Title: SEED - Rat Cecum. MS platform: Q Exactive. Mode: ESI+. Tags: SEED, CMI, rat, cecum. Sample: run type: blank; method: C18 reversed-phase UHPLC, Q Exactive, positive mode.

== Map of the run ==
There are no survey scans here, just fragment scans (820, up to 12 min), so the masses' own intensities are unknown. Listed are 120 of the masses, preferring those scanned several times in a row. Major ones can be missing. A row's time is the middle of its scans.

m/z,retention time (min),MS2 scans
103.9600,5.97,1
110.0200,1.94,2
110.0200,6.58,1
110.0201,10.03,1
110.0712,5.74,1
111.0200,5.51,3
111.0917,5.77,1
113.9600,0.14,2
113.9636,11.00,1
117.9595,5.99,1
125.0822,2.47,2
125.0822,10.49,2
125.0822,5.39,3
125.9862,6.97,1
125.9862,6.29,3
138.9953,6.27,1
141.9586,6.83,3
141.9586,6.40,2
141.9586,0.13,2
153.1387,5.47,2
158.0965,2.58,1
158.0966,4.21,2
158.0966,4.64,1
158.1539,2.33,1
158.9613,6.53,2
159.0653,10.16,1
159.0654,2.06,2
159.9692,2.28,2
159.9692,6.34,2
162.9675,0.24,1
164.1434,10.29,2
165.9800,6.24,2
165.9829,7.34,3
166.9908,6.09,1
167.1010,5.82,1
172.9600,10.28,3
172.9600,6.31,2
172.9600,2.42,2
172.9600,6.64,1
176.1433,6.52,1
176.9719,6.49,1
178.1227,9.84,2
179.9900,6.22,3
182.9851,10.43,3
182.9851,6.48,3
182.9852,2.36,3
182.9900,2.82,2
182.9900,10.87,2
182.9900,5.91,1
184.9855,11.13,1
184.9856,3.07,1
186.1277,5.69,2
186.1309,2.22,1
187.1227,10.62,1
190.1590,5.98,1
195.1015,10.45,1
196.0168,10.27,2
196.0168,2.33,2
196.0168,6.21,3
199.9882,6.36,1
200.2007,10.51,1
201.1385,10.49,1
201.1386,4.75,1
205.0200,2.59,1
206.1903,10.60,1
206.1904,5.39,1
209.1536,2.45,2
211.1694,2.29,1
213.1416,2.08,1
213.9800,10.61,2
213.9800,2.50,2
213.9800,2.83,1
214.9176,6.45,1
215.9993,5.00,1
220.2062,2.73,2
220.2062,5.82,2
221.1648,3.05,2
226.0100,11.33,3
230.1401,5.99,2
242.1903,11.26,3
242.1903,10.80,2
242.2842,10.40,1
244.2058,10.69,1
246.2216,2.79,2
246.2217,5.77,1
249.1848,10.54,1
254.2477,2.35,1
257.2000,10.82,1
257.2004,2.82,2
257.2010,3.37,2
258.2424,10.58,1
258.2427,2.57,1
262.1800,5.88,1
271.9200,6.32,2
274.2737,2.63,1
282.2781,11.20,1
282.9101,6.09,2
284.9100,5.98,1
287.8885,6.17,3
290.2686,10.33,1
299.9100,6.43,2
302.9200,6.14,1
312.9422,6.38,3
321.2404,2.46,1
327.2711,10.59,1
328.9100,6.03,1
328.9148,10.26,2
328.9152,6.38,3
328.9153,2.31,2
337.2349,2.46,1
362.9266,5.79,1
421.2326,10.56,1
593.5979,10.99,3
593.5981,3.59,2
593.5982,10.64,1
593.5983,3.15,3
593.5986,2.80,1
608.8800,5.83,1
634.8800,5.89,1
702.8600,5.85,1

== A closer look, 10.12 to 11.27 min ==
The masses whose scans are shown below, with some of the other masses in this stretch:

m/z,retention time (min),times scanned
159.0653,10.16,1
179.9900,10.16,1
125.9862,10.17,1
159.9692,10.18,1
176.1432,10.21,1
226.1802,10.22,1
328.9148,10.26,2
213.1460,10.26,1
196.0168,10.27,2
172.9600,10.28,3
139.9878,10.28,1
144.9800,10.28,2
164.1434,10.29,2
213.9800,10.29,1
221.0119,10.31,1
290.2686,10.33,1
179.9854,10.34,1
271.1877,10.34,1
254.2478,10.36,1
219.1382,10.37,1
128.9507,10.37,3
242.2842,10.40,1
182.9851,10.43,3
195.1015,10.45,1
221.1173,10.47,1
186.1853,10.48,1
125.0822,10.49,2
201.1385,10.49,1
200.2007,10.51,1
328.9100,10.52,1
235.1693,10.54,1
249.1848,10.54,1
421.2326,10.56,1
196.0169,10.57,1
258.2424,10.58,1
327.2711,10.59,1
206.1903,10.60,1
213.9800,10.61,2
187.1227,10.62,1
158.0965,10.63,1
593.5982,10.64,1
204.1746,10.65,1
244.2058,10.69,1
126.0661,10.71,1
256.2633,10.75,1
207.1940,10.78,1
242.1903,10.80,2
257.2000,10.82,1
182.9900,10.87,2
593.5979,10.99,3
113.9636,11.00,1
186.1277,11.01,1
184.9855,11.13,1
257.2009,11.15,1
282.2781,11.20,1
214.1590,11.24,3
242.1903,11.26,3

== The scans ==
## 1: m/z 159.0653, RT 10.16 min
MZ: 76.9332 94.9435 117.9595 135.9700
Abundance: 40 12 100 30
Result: Likely inorganic or metal-containing ion.

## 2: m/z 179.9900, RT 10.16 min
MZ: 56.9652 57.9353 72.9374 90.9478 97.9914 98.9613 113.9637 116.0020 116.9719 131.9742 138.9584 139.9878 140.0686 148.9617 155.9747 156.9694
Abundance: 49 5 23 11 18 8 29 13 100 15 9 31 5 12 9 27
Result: Likely inorganic or metal-containing ion.

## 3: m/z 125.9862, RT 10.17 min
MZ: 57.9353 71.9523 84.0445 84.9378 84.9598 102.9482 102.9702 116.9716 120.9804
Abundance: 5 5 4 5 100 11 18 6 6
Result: Likely inorganic or metal-containing ion.

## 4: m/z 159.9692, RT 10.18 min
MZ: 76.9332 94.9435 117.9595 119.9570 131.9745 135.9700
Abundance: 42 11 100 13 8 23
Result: Likely inorganic or metal-containing ion.

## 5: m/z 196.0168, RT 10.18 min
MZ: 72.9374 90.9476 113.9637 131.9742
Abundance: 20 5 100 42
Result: Likely inorganic or metal-containing ion.

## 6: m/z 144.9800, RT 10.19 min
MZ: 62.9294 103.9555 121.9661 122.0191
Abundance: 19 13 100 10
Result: Likely inorganic or metal-containing ion. This scan alone may not settle the call.

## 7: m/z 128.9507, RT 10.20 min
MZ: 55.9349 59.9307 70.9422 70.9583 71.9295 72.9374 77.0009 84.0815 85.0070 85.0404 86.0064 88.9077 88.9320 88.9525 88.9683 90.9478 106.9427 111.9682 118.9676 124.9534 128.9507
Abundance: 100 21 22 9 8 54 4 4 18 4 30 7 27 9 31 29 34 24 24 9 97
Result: Likely inorganic or metal-containing ion.

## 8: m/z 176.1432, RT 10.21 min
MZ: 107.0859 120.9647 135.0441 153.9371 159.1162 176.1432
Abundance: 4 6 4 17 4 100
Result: Best ion formula, uncertain: C12H18N+.

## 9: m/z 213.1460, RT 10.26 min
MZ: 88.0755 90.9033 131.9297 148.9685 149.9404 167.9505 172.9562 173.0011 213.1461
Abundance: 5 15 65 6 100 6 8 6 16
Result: Likely inorganic or metal-containing ion.

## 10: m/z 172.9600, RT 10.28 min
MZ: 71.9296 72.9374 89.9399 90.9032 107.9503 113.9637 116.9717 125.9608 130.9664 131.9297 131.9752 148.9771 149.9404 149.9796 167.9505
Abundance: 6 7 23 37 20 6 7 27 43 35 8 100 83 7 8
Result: Likely inorganic or metal-containing ion.

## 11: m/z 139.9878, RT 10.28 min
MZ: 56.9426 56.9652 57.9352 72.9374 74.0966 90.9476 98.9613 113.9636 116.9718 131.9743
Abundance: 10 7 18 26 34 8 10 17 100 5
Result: Likely inorganic or metal-containing ion.

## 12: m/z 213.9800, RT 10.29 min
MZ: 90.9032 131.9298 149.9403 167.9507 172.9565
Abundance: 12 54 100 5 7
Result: Likely inorganic or metal-containing ion.

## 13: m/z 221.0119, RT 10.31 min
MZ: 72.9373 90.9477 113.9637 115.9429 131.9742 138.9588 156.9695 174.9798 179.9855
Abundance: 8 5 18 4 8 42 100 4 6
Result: Likely inorganic or metal-containing ion.

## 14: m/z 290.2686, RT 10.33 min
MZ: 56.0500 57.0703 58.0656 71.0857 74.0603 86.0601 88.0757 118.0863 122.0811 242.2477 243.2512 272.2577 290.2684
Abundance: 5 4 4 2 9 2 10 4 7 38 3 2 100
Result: [M+H]+ of C16H35NO3; a weak lead is N,N-bis(2-hydroxyethyl)dodecan-1-amine oxide, CCCCCCCCCCCC[N+]([O-])(CCO)CCO or something close to it.
Annotated peaks: 290.2684 C16H36NO3+ (precursor) | 272.2577 C16H34NO2+ (H2O lost) | 242.2477 C15H32NO+ (CH4O2 lost) | 122.0811 C4H12NO3+ (C12H24 lost) | 118.0863 C5H12NO2+ (C11H24O lost) | 88.0757 C4H10NO+ | 86.0601 C4H8NO+ | 74.0603 C3H8NO+ | 71.0857 C5H11+ | 58.0656 C3H8N+ | 57.0703 C4H9+ | 56.0500 C3H6N+
Candidates for C16H35NO3 [M+H]+, with the chance of each: 31% N,N-bis(2-hydroxyethyl)dodecan-1-amine oxide, CCCCCCCCCCCC[N+]([O-])(CCO)CCO | 69% other

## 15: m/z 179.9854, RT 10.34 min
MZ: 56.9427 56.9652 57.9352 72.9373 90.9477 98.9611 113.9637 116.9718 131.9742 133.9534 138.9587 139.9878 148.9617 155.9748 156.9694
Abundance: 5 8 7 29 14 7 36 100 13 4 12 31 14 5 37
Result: Reads as iron adduct ion (FeC5H6N3O+).

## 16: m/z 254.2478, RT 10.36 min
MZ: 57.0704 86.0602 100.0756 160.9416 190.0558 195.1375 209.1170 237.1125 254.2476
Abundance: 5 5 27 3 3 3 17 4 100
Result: Best ion formula, uncertain: C16H32NO+.
Annotated peaks: 254.2476 C16H32NO+ (precursor) | 100.0756 C5H10NO+ (C11H22 lost) | 86.0602 C4H8NO+ (C12H24 lost) | 57.0704 C4H9+ (C12H23NO lost)

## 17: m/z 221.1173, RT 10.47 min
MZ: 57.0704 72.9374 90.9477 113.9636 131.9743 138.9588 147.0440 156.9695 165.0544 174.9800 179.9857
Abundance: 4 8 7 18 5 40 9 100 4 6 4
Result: C13H17O3+; most likely C13H16O3 as [M+H]+. No structure assigned. Some main peaks are unassigned, so the spectrum may be mixed.

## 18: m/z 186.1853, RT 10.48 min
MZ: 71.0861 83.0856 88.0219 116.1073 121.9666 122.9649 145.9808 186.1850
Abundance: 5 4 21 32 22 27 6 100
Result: C11H24NO+; most likely C11H23NO as [M+H]+. No structure assigned.

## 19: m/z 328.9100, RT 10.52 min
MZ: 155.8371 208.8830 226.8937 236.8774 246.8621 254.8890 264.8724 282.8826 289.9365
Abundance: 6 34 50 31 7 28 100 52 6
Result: Likely inorganic or metal-containing ion.

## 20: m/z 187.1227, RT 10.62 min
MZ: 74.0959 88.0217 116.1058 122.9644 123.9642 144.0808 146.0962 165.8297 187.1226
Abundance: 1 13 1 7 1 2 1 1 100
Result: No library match. Formula: undetermined.

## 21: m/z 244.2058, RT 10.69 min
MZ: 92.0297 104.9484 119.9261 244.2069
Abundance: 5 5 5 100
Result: Best ion formula, uncertain: C17H26N+.

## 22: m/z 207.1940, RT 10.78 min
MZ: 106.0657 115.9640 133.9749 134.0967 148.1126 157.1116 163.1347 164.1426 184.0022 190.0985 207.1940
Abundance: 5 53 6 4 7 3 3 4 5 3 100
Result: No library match. Formula: undetermined.

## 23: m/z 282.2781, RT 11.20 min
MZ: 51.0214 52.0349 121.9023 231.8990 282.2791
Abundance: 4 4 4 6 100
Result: Best ion formula, uncertain: C18H36NO+. Possibly formed in the source.

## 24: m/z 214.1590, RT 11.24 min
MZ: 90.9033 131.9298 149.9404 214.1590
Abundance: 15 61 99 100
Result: Likely inorganic or metal-containing ion.

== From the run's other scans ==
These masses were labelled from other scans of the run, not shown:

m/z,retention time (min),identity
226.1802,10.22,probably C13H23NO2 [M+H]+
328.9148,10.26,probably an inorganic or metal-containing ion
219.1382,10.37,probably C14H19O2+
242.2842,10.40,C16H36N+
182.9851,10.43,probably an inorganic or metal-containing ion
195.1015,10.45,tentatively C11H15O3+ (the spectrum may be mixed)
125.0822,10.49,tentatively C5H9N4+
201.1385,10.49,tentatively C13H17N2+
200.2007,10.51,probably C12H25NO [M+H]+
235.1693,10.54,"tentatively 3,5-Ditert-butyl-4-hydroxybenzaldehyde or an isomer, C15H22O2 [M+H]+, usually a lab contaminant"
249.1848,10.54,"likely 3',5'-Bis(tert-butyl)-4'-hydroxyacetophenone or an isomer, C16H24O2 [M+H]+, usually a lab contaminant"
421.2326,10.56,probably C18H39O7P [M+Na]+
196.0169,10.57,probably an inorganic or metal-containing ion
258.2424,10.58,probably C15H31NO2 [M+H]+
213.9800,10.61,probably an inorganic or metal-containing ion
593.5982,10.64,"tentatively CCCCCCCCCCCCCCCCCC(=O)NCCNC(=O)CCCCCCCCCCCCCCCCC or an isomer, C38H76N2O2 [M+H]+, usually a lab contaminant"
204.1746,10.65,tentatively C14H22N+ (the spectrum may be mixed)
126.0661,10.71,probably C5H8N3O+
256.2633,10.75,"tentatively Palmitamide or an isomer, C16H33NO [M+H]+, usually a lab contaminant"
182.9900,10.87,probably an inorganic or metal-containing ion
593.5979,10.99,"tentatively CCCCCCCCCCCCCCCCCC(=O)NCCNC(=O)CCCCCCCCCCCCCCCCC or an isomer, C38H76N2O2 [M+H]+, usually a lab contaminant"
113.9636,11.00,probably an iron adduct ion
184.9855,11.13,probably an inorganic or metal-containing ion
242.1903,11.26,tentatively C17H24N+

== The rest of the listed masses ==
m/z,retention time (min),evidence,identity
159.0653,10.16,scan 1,probably an inorganic or metal-containing ion
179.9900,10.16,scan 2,probably an inorganic or metal-containing ion
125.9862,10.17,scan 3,probably an inorganic or metal-containing ion
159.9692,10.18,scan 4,probably an inorganic or metal-containing ion
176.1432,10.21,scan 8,tentatively C12H18N+
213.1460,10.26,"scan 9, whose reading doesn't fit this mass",not assigned
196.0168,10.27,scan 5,probably an inorganic or metal-containing ion
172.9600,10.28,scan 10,probably an inorganic or metal-containing ion
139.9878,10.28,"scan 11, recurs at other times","probably an inorganic or metal-containing ion (perhaps background, or a peak's tail)"
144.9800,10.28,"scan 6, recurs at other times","probably an inorganic or metal-containing ion (perhaps background, or a peak's tail)"
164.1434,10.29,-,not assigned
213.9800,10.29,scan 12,probably an inorganic or metal-containing ion
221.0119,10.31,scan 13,probably an inorganic or metal-containing ion
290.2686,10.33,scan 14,"tentatively N,N-bis(2-hydroxyethyl)dodecan-1-amine oxide or an isomer, C16H35NO3 [M+H]+, usually a lab contaminant"
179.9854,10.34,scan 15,probably an iron adduct ion
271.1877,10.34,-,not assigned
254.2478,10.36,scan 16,tentatively C16H32NO+
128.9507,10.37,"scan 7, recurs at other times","probably an inorganic or metal-containing ion (perhaps background, or a peak's tail)"
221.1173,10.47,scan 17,probably C13H16O3 [M+H]+ (the spectrum may be mixed)
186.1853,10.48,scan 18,probably C11H23NO [M+H]+
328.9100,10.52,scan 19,probably an inorganic or metal-containing ion
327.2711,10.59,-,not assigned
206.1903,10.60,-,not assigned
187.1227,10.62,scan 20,not assigned
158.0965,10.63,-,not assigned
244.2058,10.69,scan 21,tentatively C17H26N+
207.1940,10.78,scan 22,not assigned
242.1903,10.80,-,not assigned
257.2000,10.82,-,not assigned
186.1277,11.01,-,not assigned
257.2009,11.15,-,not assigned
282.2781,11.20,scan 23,tentatively C18H36NO+
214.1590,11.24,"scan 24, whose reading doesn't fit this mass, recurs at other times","not assigned (perhaps background, or a peak's tail)"